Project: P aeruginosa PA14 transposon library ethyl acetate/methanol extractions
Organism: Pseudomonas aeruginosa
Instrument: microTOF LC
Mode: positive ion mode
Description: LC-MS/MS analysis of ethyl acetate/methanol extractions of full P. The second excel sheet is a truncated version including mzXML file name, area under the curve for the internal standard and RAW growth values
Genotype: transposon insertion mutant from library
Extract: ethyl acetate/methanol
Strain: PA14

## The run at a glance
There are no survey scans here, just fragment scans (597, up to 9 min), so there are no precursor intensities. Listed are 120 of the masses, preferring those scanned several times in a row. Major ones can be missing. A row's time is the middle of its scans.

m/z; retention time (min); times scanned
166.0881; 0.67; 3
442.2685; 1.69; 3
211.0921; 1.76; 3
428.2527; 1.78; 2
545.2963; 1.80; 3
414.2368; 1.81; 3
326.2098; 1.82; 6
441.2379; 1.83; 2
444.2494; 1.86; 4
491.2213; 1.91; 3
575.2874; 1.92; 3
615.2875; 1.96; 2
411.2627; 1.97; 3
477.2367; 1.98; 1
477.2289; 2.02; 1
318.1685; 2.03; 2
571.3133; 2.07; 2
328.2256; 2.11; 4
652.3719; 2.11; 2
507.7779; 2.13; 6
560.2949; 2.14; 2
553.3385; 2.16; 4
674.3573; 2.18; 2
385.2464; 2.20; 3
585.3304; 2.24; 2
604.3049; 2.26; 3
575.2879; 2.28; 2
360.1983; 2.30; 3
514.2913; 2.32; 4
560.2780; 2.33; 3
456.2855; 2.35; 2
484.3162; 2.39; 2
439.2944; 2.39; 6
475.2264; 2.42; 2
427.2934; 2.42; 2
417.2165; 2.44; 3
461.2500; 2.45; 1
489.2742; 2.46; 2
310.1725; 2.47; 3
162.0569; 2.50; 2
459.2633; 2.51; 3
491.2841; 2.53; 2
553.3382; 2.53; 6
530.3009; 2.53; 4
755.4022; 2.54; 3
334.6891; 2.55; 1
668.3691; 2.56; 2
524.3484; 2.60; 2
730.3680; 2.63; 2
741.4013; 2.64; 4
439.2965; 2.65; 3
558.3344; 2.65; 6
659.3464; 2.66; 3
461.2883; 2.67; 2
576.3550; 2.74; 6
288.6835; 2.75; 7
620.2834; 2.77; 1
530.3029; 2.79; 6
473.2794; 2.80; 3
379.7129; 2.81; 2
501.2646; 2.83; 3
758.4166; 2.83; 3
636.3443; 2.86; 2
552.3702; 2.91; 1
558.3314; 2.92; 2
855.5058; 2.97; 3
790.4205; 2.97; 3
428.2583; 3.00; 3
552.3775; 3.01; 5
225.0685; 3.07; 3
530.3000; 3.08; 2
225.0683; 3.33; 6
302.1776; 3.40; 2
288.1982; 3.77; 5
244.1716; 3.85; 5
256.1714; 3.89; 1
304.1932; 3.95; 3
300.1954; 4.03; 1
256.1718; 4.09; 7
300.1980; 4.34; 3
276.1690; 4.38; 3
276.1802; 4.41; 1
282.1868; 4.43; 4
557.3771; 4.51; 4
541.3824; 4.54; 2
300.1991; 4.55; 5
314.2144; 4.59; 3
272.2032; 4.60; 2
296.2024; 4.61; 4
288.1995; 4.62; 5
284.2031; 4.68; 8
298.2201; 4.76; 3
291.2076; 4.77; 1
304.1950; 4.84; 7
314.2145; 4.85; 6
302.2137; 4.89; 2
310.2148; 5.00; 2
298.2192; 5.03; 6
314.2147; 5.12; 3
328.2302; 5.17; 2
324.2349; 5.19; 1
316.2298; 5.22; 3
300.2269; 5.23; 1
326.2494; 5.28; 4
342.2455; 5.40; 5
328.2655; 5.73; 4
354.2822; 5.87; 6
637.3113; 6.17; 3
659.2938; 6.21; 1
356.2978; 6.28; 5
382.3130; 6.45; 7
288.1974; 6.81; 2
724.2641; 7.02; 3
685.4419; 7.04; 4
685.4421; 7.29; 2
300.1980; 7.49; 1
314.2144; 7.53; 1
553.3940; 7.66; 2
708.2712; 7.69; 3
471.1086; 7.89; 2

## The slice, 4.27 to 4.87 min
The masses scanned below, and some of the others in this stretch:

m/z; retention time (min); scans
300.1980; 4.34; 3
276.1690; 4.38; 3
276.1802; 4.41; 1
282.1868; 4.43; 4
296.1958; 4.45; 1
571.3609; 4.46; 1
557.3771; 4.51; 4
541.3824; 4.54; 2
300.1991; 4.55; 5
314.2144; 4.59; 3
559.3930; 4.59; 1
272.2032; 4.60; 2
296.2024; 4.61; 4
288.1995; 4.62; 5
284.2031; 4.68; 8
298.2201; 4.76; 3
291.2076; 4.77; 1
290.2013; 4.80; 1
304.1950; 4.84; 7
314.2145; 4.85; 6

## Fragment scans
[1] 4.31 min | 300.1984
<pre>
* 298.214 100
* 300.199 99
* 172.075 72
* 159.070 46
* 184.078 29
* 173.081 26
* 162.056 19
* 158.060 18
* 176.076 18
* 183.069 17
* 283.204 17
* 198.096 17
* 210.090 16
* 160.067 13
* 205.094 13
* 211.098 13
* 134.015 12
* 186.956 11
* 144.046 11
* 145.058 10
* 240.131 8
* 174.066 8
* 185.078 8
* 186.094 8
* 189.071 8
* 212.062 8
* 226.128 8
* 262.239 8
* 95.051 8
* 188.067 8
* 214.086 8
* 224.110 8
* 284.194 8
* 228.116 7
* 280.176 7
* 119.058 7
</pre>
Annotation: Best ion formula, uncertain: C19H26NO2+. Much of the strong signal is not assigned to this ion.

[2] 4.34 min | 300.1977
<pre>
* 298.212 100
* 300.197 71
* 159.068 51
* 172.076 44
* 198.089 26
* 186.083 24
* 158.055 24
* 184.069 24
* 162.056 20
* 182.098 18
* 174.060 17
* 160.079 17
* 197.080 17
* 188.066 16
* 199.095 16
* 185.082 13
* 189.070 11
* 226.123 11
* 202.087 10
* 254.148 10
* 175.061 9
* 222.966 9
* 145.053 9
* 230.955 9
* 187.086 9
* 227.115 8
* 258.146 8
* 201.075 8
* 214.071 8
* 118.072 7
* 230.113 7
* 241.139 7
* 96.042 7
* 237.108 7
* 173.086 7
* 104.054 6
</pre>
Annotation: Best ion formula, uncertain: C19H26NO2+. Much of the strong signal is not assigned to this ion.

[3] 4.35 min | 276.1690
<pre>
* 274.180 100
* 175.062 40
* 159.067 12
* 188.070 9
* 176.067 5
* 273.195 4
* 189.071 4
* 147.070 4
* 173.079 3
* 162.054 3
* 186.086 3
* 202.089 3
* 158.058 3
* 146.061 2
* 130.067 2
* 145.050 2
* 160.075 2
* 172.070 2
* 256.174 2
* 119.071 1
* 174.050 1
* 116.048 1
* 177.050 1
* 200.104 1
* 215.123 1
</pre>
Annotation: Best ion formula, uncertain: C15H22N3O2+. The call may need more than this one scan. Much of the strong signal is not assigned to this ion.

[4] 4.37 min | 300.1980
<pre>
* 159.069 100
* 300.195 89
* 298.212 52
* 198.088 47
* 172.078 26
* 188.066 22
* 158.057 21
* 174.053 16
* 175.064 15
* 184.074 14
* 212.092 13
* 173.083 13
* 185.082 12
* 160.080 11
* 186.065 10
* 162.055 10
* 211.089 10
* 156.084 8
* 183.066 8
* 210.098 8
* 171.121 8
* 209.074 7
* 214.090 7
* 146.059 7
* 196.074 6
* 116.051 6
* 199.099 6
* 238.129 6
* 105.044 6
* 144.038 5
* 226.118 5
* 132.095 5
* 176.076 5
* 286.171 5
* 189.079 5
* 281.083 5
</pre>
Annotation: Best ion formula, uncertain: C19H26NO2+.

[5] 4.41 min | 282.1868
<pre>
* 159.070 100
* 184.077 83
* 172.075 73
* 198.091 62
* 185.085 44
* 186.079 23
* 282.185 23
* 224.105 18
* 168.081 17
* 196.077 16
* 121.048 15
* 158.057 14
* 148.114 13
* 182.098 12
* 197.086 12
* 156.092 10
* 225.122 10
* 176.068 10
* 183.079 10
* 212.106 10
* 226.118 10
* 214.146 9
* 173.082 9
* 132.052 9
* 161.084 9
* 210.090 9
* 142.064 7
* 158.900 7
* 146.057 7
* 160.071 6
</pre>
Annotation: C19H24NO+; most likely C19H23NO as [M+H]+. No structure assigned. (p = 0.79). Class: Quinolines and derivatives.
Fragment ions: 142.064: C10H8N+ (loss of C9H16O); 148.114: C10H14N+ (loss of C9H10O); 168.081: C12H10N+ (loss of C7H14O); 172.075: C11H10NO+ (loss of C8H14); 182.098: C13H12N+ (loss of C6H12O); 183.079: C13H11O+ (loss of C6H13N); 184.077: C12H10NO+ (loss of C7H14); 196.077: C13H10NO+ (loss of C6H14); 198.091: C13H12NO+ (loss of C6H12); 210.090: C14H12NO+ (loss of C5H12); 212.106: C14H14NO+ (loss of C5H10); 224.105: C15H14NO+ (loss of C4H10); 282.185: C19H24NO+ precursor

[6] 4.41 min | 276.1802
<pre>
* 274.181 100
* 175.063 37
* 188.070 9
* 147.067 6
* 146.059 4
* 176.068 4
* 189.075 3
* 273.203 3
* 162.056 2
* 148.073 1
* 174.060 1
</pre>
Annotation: Reads as calcium adduct ion (CaC16H28O+). (p = 0.73)

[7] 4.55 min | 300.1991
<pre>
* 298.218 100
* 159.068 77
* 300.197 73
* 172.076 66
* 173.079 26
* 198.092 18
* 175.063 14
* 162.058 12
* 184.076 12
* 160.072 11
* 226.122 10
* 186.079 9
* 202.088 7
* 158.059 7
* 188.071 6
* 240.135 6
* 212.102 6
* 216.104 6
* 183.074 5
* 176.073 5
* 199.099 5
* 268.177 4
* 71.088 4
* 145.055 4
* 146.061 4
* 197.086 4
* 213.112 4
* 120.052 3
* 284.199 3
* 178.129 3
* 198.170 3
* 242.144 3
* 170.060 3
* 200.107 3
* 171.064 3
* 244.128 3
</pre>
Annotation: Reads as calcium adduct ion (CaC18H30N+). (p = 0.54)

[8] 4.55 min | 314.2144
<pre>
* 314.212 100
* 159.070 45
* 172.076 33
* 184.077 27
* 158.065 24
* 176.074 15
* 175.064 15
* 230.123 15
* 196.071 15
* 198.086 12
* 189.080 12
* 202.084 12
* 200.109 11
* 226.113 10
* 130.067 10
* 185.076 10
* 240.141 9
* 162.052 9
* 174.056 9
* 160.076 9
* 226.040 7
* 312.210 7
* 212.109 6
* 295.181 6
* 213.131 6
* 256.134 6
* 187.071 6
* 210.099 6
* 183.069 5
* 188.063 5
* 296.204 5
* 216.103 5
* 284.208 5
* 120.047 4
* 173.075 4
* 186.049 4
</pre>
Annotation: C20H28NO2+; most likely C20H27NO2 as [M+H]+. No structure assigned.

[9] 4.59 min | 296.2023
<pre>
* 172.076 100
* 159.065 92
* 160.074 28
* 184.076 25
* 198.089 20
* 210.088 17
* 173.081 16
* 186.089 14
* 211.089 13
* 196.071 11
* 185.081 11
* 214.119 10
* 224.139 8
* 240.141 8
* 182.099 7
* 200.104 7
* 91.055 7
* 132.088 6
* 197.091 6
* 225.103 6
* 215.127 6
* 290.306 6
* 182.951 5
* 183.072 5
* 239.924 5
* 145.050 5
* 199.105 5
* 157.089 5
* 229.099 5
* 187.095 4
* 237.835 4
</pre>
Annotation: Appears at about the same time as scan 8, and the two masses fit one molecule, C20H27NO2, as [M+H]+ there and [M+H-H2O]+ here. The ion is then C20H26NO+.

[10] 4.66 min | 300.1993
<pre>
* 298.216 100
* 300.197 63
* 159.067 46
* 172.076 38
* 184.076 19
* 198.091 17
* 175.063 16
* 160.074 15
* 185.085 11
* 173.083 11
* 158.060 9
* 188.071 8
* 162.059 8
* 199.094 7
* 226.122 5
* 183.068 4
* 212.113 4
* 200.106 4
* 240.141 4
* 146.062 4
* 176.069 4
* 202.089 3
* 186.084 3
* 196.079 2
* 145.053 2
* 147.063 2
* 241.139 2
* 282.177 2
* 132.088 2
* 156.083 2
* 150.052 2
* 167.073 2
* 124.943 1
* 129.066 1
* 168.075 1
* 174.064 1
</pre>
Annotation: C19H26NO2+; most likely C19H25NO2 as [M+H]+. No structure assigned. (p = 0.97).
Fragment ions: 158.060: C10H8NO+ (loss of C9H18O); 160.074: C10H10NO+ (loss of C9H16O); 172.076: C11H10NO+ (loss of C8H16O); 184.076: C12H10NO+ (loss of C7H16O); 188.071: C11H10NO2+ (loss of C8H16); 198.091: C13H12NO+ (loss of C6H14O); 200.106: C13H14NO+ (loss of C6H12O); 226.122: C15H16NO+ (loss of C4H10O); 300.197: C19H26NO2+ precursor
Chance of each structure for C19H25NO2 [M+H]+: 1-hydroxy-3-methyl-2-[(E)-non-2-enyl]quinolin-4-one, CCCCCCC=CCc1c(C)c(=O)c2ccccc2n1O (13%); CCCCCCCCC=Cc1cc(=O)c2ccccc2n1O (in silico) (10%); something else (77%)

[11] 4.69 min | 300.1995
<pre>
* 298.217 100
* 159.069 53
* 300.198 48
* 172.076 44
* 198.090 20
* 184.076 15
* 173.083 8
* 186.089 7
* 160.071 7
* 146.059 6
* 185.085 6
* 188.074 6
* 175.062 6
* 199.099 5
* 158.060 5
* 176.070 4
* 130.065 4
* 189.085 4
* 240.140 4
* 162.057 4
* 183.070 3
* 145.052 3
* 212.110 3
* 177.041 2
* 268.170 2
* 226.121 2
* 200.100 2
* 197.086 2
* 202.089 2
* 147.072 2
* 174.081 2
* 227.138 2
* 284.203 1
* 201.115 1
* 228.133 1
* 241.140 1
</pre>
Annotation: C19H26NO2+; most likely C19H25NO2 as [M+H]+. No structure assigned. (p = 0.97). Class: Quinolines and derivatives.
Fragment ions: 130.065: C9H8N+ (loss of C10H18O2); 146.059: C9H8NO+ (loss of C10H18O); 158.060: C10H8NO+ (loss of C9H18O); 172.076: C11H10NO+ (loss of C8H16O); 176.070: C10H10NO2+ (loss of C9H16); 184.076: C12H10NO+ (loss of C7H16O); 198.090: C13H12NO+ (loss of C6H14O); 300.198: C19H26NO2+ precursor
Chance of each structure for C19H25NO2 [M+H]+: 1-hydroxy-3-methyl-2-[(E)-non-2-enyl]quinolin-4-one, CCCCCCC=CCc1c(C)c(=O)c2ccccc2n1O (13%); CCCCCCCCC=Cc1cc(=O)c2ccccc2n1O (in silico) (10%); something else (77%)

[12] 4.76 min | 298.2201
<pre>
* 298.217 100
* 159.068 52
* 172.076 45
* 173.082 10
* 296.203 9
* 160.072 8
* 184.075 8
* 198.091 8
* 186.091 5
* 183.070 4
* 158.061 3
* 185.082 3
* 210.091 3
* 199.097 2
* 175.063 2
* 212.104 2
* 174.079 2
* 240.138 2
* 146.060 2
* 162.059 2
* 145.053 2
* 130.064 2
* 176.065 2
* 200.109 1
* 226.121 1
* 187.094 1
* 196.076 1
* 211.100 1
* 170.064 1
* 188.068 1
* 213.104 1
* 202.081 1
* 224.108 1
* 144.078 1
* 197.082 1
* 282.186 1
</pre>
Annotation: [M+H]+ of C20H27NO; a weak lead is CCCCCCCCC=CCc1cc(=O)c2ccccc2[nH]1 or something close to it. (p = 0.51).
Fragment ions: 158.061: C10H8NO+ (loss of C10H20); 172.076: C11H10NO+ (loss of C9H18); 184.075: C12H10NO+ (loss of C8H18); 186.091: C12H12NO+ (loss of C8H16); 198.091: C13H12NO+ (loss of C7H16); 298.217: C20H28NO+ precursor

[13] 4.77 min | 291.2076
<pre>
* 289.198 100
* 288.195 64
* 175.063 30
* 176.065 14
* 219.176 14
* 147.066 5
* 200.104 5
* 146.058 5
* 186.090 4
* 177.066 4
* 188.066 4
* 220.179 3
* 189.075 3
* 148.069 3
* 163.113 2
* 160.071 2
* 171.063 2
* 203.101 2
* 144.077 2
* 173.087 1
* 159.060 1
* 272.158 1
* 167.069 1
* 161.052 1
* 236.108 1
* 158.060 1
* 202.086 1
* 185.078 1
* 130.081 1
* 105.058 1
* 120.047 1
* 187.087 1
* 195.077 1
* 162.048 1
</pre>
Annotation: Best ion formula, uncertain: C17H27N2O2+. This ion alone may not settle the call. Much of the strong signal is not assigned to this ion.

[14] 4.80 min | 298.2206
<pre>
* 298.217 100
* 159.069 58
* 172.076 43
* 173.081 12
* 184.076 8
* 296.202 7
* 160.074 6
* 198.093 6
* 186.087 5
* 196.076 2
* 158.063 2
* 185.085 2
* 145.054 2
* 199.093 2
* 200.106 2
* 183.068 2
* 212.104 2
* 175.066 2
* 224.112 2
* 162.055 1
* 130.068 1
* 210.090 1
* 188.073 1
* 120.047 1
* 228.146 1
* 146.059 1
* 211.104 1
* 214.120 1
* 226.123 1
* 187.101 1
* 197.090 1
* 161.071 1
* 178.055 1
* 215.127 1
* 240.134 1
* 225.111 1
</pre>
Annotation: [M+H]+ of C20H27NO; a weak lead is CCCCCCCCC=CCc1cc(=O)c2ccccc2[nH]1 or something close to it. (p = 0.52).
Fragment ions: 172.076: C11H10NO+ (loss of C9H18); 184.076: C12H10NO+ (loss of C8H18); 198.093: C13H12NO+ (loss of C7H16); 298.217: C20H28NO+ precursor

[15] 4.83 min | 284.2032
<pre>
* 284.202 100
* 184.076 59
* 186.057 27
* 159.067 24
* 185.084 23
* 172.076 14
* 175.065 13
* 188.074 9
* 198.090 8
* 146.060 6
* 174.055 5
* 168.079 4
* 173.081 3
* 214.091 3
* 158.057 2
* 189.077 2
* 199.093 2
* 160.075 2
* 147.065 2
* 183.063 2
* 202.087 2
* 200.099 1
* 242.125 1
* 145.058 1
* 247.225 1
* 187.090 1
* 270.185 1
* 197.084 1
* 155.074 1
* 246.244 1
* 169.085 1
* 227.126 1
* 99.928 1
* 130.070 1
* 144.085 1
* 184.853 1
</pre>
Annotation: Reads as calcium adduct ion (CaC13H30N3O+). (p = 0.91)

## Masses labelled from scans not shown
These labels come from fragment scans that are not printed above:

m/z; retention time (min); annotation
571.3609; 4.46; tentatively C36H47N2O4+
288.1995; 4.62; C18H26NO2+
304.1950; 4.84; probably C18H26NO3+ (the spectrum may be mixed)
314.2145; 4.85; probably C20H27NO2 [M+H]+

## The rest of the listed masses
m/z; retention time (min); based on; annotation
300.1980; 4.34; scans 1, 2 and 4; tentatively C19H26NO2+ (the spectrum may be mixed)
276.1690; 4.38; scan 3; tentatively C15H22N3O2+ (the spectrum may be mixed)
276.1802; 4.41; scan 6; probably a calcium adduct ion
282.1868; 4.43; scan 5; probably C19H23NO [M+H]+
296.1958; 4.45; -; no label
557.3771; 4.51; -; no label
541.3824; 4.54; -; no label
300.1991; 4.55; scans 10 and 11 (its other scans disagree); probably C19H25NO2 [M+H]+
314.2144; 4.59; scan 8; probably C20H27NO2 [M+H]+
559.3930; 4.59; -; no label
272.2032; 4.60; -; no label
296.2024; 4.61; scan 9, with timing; probably [M+H-H2O]+ of the molecule that gives 314.2144 (C20H27NO2)
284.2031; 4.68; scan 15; probably a calcium adduct ion
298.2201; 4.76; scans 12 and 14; tentatively CCCCCCCCC=CCc1cc(=O)c2ccccc2[nH]1 or an isomer, C20H27NO [M+H]+
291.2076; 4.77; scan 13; tentatively C17H27N2O2+ (the spectrum may be mixed)
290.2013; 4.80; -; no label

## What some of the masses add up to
- At 4.59 min, 2 masses probably come from one molecule, C20H27NO2: 314.2144 [M+H]+ and 296.2024 [M+H-H2O]+.